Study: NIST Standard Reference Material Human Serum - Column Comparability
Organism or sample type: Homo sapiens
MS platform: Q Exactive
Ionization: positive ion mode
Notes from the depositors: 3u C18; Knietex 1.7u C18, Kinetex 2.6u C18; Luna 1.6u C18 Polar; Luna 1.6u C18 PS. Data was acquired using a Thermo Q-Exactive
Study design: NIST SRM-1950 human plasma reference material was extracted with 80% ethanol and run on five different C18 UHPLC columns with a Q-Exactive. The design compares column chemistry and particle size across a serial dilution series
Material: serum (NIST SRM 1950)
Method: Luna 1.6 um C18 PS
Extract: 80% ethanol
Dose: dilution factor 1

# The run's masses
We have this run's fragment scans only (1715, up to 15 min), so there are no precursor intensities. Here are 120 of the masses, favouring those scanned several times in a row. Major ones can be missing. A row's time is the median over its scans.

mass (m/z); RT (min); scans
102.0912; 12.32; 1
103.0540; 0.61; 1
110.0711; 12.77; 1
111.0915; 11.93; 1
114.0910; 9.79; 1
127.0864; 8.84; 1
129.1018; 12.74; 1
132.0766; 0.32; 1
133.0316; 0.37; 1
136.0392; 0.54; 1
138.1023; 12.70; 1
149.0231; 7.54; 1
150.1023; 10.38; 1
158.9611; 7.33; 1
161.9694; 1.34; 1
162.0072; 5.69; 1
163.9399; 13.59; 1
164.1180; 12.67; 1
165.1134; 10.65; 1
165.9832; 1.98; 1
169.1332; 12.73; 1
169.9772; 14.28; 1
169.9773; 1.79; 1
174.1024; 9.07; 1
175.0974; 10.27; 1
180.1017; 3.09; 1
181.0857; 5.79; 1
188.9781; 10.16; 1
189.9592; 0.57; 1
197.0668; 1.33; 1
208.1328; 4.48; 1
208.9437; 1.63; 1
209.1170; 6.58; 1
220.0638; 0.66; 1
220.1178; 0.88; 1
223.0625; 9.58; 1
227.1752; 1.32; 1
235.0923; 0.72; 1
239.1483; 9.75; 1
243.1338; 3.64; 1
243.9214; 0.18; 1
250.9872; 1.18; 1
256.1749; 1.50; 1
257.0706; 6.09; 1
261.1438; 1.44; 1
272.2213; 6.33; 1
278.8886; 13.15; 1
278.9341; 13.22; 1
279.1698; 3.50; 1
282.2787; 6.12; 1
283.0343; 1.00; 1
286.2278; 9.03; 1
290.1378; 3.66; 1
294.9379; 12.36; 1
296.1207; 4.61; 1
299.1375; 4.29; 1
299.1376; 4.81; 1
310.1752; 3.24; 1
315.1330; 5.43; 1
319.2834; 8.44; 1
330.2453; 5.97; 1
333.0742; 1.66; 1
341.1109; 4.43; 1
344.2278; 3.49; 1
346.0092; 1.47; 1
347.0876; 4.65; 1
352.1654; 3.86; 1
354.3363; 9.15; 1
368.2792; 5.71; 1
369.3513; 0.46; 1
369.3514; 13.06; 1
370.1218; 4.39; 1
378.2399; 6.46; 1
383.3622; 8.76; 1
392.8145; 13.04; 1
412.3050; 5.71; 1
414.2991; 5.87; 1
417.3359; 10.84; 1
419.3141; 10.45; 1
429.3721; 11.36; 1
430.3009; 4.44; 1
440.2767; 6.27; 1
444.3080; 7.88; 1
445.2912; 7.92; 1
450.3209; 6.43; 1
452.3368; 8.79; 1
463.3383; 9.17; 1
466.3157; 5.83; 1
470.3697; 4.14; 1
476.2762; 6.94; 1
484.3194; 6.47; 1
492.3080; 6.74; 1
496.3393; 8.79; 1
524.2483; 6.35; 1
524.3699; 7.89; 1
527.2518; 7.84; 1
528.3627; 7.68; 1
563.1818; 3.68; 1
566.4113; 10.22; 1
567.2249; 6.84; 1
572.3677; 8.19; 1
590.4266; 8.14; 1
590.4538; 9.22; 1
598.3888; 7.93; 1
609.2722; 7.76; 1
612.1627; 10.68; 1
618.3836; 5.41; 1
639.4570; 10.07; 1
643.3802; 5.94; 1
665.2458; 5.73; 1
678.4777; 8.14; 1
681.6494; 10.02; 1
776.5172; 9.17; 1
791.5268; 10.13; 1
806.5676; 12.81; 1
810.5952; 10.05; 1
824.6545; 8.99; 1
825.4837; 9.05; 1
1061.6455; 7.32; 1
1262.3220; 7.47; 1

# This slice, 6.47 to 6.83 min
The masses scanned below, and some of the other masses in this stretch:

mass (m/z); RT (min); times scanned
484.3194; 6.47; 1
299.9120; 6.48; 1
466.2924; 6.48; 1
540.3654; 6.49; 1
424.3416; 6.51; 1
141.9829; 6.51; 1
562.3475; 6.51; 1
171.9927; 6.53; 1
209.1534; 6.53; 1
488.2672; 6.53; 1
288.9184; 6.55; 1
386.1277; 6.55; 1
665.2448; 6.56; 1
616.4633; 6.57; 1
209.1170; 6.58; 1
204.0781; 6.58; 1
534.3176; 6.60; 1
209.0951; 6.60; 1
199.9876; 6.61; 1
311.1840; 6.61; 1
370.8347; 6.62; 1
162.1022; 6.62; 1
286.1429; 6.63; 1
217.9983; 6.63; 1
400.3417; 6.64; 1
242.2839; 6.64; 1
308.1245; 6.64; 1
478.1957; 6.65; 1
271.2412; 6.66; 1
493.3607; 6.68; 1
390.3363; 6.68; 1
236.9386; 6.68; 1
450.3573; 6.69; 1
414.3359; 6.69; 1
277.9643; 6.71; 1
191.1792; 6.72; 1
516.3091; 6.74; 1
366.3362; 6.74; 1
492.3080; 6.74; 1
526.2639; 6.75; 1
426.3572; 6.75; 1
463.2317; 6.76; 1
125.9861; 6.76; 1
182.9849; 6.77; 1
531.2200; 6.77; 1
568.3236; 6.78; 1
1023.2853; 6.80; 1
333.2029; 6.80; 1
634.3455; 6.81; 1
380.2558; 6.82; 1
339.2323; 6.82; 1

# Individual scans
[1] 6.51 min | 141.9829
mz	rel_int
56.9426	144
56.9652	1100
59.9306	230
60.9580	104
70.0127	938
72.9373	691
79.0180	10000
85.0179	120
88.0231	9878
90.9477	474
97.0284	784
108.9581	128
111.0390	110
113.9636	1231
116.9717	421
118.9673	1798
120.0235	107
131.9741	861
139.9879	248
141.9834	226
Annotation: Low-mass fragments fit 79.0180 C5H3O+.

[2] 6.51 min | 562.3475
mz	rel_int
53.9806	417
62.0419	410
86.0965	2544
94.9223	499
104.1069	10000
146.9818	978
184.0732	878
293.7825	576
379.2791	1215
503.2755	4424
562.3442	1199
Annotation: Tentatively the lipid LPC 18:0;O (C26H54NO8P, [M+Na]+). Estimated probability 0.88.
Annotated peaks: m/z 86.0965 C5H12N+; m/z 104.1069 C5H14NO+; m/z 146.9818 C2H5NaO4P+; m/z 503.2755 C23H45NaO8P+ (C3H9N lost); m/z 562.3442 C26H54NNaO8P+ (precursor)

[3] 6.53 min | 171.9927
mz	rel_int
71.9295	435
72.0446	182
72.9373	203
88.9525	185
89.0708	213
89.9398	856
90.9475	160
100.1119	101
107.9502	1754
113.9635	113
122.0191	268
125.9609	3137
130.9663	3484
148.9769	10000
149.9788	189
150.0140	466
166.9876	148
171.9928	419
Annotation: Likely inorganic or metal-containing ion. Estimated probability 0.80.

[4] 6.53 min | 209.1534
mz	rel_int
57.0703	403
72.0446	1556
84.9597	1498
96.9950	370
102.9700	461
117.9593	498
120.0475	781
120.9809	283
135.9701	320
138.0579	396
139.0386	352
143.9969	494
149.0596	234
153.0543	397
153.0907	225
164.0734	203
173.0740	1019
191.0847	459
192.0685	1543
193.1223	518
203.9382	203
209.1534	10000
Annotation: Ion formula probably C13H21O2+. The call may need more than this one scan.

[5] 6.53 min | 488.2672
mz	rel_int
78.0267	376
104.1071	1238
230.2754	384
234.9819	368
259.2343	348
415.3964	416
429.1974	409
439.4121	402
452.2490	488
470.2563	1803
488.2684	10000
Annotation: Mass differences fit H2O to 470.2563. Low-mass fragments fit 104.1071 C5H14NO+.

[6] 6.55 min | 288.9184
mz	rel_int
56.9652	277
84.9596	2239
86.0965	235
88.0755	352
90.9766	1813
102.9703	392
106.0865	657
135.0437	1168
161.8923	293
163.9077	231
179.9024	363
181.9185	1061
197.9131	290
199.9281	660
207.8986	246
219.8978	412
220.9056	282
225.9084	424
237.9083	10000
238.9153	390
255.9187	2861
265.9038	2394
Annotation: Likely inorganic or metal-containing ion. Estimated probability 0.80.

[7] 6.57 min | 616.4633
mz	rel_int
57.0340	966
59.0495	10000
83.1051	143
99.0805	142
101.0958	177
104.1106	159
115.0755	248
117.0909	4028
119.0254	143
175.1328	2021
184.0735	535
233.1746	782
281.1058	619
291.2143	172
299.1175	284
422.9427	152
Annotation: Likely PPG (10), CC(O)COC(C)COC(C)COC(C)COC(C)COC(C)COC(C)COC(C)COC(C)COC(C)CO (C30H62O11, [M+NH4]+). Estimated probability 0.81.
Possible structures for C30H62O11 [M+NH4]+ (probability): 0.81 PPG (10), CC(O)COC(C)COC(C)COC(C)COC(C)COC(C)COC(C)COC(C)COC(C)COC(C)CO; 0.06 CC(O)COC(C)COC(C)COC(C)COC(C)COCC(C)OCC(C)OCC(C)OCC(C)OCC(C)O; 0.13 not listed
Annotated peaks: m/z 57.0340 C3H5O+; m/z 59.0495 C3H7O+; m/z 117.0909 C6H13O2+; m/z 175.1328 C9H19O3+; m/z 233.1746 C12H25O4+

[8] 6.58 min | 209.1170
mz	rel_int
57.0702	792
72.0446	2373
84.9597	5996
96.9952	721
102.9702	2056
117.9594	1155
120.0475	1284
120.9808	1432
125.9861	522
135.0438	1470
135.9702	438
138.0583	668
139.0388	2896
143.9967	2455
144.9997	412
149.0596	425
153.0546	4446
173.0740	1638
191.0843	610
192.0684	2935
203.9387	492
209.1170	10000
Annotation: Ion formula probably C12H17O3+.

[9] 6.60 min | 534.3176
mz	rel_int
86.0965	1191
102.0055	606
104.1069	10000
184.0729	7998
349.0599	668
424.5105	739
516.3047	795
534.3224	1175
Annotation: Likely the lipid PC 18:2 (C26H48NO8P, [M+H]+). Estimated probability 0.88.
Annotated peaks: m/z 86.0965 C5H12N+; m/z 104.1069 C5H14NO+; m/z 184.0729 C5H15NO4P+; m/z 534.3224 C26H49NO8P+ (precursor)

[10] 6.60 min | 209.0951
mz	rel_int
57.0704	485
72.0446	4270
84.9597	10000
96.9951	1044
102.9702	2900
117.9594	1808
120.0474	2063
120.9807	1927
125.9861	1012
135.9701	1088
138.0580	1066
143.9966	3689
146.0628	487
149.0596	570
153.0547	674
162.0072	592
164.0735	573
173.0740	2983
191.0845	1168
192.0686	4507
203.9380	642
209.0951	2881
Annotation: Mass differences fit NH3 to 192.0686, H2O to 191.0845, 2 H2O to 173.0740. Low-mass fragments fit 72.0446 C3H6NO+.

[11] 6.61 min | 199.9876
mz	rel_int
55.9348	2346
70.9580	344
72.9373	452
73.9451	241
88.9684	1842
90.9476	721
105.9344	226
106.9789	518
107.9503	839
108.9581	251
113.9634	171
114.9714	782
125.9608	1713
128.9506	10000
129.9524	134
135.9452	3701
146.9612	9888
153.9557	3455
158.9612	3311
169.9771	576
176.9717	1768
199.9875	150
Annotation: Likely inorganic or metal-containing ion. Estimated probability 0.80.

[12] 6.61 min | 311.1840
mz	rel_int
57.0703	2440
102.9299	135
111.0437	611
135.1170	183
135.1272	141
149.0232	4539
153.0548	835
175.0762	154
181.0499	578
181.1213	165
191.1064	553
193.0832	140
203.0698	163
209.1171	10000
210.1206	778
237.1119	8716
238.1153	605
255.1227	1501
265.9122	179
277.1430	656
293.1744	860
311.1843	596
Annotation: Likely formula C17H26O5 ([M+H]+, ion C17H27O5+). Estimated probability 0.81.
Annotated peaks: m/z 57.0703 C4H9+; m/z 111.0437 C6H7O2+; m/z 149.0232 C8H5O3+; m/z 153.0548 C8H9O3+; m/z 181.0499 C9H9O4+; m/z 191.1064 C12H15O2+; m/z 209.1171 C12H17O3+; m/z 237.1119 C13H17O4+ (C4H10O lost); m/z 255.1227 C13H19O5+ (C4H8 lost); m/z 277.1430 C16H21O4+; m/z 293.1744 C17H25O4+ (H2O lost); m/z 311.1843 C17H27O5+ (precursor)

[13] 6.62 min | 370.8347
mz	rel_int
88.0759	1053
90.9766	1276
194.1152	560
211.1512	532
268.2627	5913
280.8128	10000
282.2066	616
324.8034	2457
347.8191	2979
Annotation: Likely inorganic or metal-containing ion. Estimated probability 0.80.

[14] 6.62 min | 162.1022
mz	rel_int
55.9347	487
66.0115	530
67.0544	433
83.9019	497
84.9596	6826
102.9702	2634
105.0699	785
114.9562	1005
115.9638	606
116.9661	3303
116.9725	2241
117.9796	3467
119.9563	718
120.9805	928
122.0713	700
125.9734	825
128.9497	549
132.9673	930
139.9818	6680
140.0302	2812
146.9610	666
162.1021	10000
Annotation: Likely inorganic or metal-containing ion. Estimated probability 0.80.

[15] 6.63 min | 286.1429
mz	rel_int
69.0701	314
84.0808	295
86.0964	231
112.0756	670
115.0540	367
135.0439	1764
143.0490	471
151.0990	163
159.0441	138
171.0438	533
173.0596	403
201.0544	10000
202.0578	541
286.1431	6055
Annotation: Piperine, C17H19NO3, [M+H]+, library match (level 2). SMILES C(C=CC(=O)N1CCCCC1)=Cc1ccc2c(c1)OCO2.
Annotated peaks: m/z 69.0701 C5H9+; m/z 84.0808 C5H10N+ tetrahydropyridinium (piperidine type); m/z 86.0964 C5H12N+ from *N1CCCCC1; m/z 112.0756 C6H10NO+ from *C(=O)N1CCCCC1; m/z 115.0540 C9H7+; m/z 135.0439 C8H7O2+; m/z 143.0490 C10H7O+; m/z 159.0441 C10H7O2+; m/z 171.0438 C11H7O2+; m/z 173.0596 C11H9O2+ from *C=CC=Cc1ccc2c(c1)OCO2; m/z 201.0544 C12H9O3+ from *C(=O)C=CC=Cc1ccc2c(c1)OCO2; m/z 286.1431 C17H20NO3+ (precursor)

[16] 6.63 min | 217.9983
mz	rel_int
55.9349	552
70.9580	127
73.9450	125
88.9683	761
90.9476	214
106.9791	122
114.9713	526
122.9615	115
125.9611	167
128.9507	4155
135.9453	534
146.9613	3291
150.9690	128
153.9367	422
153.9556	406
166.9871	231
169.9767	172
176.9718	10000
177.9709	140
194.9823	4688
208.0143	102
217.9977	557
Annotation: Likely inorganic or metal-containing ion. Estimated probability 0.80.

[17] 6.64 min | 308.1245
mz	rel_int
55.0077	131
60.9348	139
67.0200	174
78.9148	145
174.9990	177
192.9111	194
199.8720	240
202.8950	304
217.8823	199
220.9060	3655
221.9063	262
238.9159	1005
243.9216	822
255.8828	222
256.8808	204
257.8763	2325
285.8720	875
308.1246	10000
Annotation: Appears at about the same time as scan 15, and the two masses fit one molecule, C17H19NO3, as [M+H]+ there and [M+Na]+ here. That would make the ion C17H19NNaO3+.

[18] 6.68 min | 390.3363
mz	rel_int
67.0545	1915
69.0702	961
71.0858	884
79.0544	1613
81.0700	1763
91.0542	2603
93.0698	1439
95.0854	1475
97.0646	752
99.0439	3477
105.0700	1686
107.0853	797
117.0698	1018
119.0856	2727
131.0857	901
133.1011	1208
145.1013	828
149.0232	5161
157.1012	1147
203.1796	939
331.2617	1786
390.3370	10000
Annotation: Ion formula probably C25H44NO2+. Estimated probability 0.89.
Annotated peaks: m/z 67.0545 C5H7+; m/z 69.0702 C5H9+; m/z 71.0858 C5H11+; m/z 79.0544 C6H7+; m/z 81.0700 C6H9+; m/z 91.0542 C7H7+; m/z 93.0698 C7H9+; m/z 95.0854 C7H11+; m/z 97.0646 C6H9O+; m/z 99.0439 C5H7O2+; m/z 105.0700 C8H9+; m/z 107.0853 C8H11+; m/z 117.0698 C9H9+; m/z 119.0856 C9H11+; m/z 131.0857 C10H11+; m/z 133.1011 C10H13+; m/z 145.1013 C11H13+; m/z 157.1012 C12H13+; m/z 203.1796 C15H23+; m/z 331.2617 C22H35O2+ (C3H9N lost); m/z 390.3370 C25H44NO2+ (precursor)

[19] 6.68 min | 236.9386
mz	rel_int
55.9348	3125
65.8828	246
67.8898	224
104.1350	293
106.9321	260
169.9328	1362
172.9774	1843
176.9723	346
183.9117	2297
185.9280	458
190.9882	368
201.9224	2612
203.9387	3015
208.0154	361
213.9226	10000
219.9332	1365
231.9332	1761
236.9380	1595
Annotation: Likely inorganic or metal-containing ion. Estimated probability 0.80.

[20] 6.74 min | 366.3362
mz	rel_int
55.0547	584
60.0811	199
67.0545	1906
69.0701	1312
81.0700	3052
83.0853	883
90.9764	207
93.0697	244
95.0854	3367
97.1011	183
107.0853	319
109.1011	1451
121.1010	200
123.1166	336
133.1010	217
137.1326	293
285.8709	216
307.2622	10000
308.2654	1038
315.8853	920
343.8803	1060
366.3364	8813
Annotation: Tentatively the lipid FA 18:2 ester of choline (C23H44NO2, [M]+). Estimated probability 0.64.
Annotated peaks: m/z 55.0547 C4H7+; m/z 67.0545 C5H7+; m/z 69.0701 C5H9+; m/z 81.0700 C6H9+; m/z 83.0853 C6H11+; m/z 95.0854 C7H11+; m/z 109.1011 C8H13+; m/z 307.2622 C20H35O2+ (C3H9N lost); m/z 366.3364 C23H44NO2+ (precursor)

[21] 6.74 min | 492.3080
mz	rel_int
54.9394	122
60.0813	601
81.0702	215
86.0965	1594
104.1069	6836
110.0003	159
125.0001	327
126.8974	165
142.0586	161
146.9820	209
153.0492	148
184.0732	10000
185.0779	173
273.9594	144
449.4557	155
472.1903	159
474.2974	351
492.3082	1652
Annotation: Tentatively the lipid LPC 16:2 (C24H46NO7P, [M+H]+). Estimated probability 0.66.
Annotated peaks: m/z 60.0813 C3H10N+; m/z 86.0965 C5H12N+; m/z 104.1069 C5H14NO+; m/z 184.0732 C5H15NO4P+; m/z 492.3082 C24H47NO7P+ (precursor)

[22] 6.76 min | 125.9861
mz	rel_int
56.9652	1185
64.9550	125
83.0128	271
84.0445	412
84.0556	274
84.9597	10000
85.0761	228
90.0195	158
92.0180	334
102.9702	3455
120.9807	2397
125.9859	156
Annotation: Reads as calcium adduct ion (CaC3H4NO2+). Estimated probability 0.65.

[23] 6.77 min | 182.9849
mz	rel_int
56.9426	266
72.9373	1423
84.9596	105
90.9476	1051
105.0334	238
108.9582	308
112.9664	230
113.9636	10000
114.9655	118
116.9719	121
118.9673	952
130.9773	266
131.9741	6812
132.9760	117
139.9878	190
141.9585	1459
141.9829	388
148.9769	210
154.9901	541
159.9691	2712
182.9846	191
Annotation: Likely inorganic or metal-containing ion. Estimated probability 0.80.

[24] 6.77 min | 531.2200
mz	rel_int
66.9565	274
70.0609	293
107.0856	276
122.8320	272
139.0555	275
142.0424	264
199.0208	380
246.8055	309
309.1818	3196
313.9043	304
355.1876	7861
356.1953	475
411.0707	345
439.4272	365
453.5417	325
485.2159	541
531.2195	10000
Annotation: Likely formula C26H36O10 ([M+Na]+, ion C26H36NaO10+). Estimated probability 0.87.
Annotated peaks: m/z 199.0208 C6H8NaO6+; m/z 309.1818 C19H26NaO2+; m/z 355.1876 C20H28NaO4+; m/z 485.2159 C25H34NaO8+ (CH2O2 lost); m/z 531.2195 C26H36NaO10+ (precursor)

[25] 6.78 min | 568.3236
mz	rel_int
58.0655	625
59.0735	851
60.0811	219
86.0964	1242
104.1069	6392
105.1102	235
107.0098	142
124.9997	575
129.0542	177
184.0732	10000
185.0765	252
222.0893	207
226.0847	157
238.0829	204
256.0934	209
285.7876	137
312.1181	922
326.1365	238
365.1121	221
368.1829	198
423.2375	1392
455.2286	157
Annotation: Tentatively the lipid PC 18:1;O2 (C26H50NO10P, [M+H]+). Estimated probability 0.66.
Annotated peaks: m/z 58.0655 C3H8N+; m/z 86.0964 C5H12N+; m/z 104.1069 C5H14NO+; m/z 124.9997 C2H6O4P+; m/z 184.0732 C5H15NO4P+; m/z 423.2375 C23H35O7+

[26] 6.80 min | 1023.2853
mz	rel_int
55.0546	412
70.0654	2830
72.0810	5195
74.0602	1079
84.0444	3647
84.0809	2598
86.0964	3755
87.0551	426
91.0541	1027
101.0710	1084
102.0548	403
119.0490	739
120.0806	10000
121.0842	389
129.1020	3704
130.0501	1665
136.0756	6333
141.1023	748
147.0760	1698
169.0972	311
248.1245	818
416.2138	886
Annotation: Low-mass fragments fit 147.0760 C5H11N2O3+, 141.1023 C7H13N2O+, 136.0756 C8H10NO+, 130.0501 C5H8NO3+, 129.1020 C6H13N2O+, 120.0806 C8H10N+, 101.0710 C4H9N2O+, 91.0541 C7H7+, 86.0964 C5H12N+, 84.0809 C5H10N+, 84.0444 C4H6NO+, 74.0602 C3H8NO+, 72.0810 C4H10N+, 70.0654 C4H8N+.

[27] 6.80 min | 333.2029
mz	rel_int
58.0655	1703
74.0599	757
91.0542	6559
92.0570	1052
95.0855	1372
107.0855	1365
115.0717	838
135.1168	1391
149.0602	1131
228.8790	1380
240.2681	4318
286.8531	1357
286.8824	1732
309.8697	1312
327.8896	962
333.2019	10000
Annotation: Ion formula probably C18H30NaO4+. The call may need more than this one scan.

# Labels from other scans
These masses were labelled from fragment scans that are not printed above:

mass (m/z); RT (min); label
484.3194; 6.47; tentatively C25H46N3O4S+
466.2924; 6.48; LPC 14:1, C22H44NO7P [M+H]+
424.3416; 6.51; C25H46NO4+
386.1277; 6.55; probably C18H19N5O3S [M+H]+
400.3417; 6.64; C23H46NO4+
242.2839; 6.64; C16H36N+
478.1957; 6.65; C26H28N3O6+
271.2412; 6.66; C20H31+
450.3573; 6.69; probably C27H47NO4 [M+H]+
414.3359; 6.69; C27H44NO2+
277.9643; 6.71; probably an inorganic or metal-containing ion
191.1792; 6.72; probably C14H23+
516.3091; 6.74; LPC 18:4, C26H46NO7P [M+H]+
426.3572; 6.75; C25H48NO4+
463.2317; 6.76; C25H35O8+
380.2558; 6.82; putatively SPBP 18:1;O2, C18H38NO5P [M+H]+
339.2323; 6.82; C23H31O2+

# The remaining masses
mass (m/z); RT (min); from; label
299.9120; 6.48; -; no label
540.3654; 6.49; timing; probably [M+H]+ of the molecule that gives 562.3475 (tentatively LPC 18:0;O)
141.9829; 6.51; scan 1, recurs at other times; no label (perhaps background, or a peak's tail)
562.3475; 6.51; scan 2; tentatively LPC 18:0;O, C26H54NO8P [M+Na]+
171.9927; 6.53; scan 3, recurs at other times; probably an inorganic or metal-containing ion (perhaps background, or a peak's tail)
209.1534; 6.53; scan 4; tentatively C13H21O2+
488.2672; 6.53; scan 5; no label
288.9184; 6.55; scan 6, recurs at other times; probably an inorganic or metal-containing ion (perhaps background, or a peak's tail)
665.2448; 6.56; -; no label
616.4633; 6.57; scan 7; likely PPG (10), C30H62O11 [M+NH4]+, usually a lab contaminant
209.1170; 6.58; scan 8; tentatively C12H17O3+
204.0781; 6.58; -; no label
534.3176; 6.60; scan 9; likely PC 18:2, C26H48NO8P [M+H]+
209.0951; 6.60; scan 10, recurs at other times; no label (perhaps background, or a peak's tail)
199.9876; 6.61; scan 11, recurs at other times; probably an inorganic or metal-containing ion (perhaps background, or a peak's tail)
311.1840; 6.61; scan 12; probably C17H26O5 [M+H]+
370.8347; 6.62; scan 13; probably an inorganic or metal-containing ion
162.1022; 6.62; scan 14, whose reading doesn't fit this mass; no label
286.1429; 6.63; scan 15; putatively Piperine, C17H19NO3 [M+H]+
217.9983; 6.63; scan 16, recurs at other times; probably an inorganic or metal-containing ion (perhaps background, or a peak's tail)
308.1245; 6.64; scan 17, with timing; probably [M+Na]+ of the molecule that gives 286.1429 (putatively Piperine)
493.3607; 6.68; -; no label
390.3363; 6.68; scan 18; tentatively C25H44NO2+
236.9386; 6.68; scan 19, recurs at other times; probably an inorganic or metal-containing ion (perhaps background, or a peak's tail)
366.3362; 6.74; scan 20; tentatively FA 18:2 ester of choline, C23H44NO2 [M]+
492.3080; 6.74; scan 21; tentatively LPC 16:2, C24H46NO7P [M+H]+
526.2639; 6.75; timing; probably [M+NH4]+ of the molecule that gives 531.2200 (C26H36O10)
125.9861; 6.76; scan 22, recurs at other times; probably a calcium adduct ion (perhaps background, or a peak's tail)
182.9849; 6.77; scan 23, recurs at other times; probably an inorganic or metal-containing ion (perhaps background, or a peak's tail)
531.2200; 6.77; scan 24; probably C26H36O10 [M+Na]+
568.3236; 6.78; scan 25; tentatively PC 18:1;O2, C26H50NO10P [M+H]+
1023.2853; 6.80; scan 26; no label
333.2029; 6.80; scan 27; tentatively C18H30NaO4+
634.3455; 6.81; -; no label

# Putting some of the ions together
- At 6.51 min, 2 masses probably come from one molecule, tentatively LPC 18:0;O (C26H54NO8P): 562.3475 [M+Na]+ and 540.3654 [M+H]+.
- At 6.63 min, 2 masses probably come from one molecule, putatively Piperine (C17H19NO3): 286.1429 [M+H]+ and 308.1245 [M+Na]+.
- At 6.77 min, 2 masses probably come from one molecule, C26H36O10: 531.2200 [M+Na]+ and 526.2639 [M+NH4]+.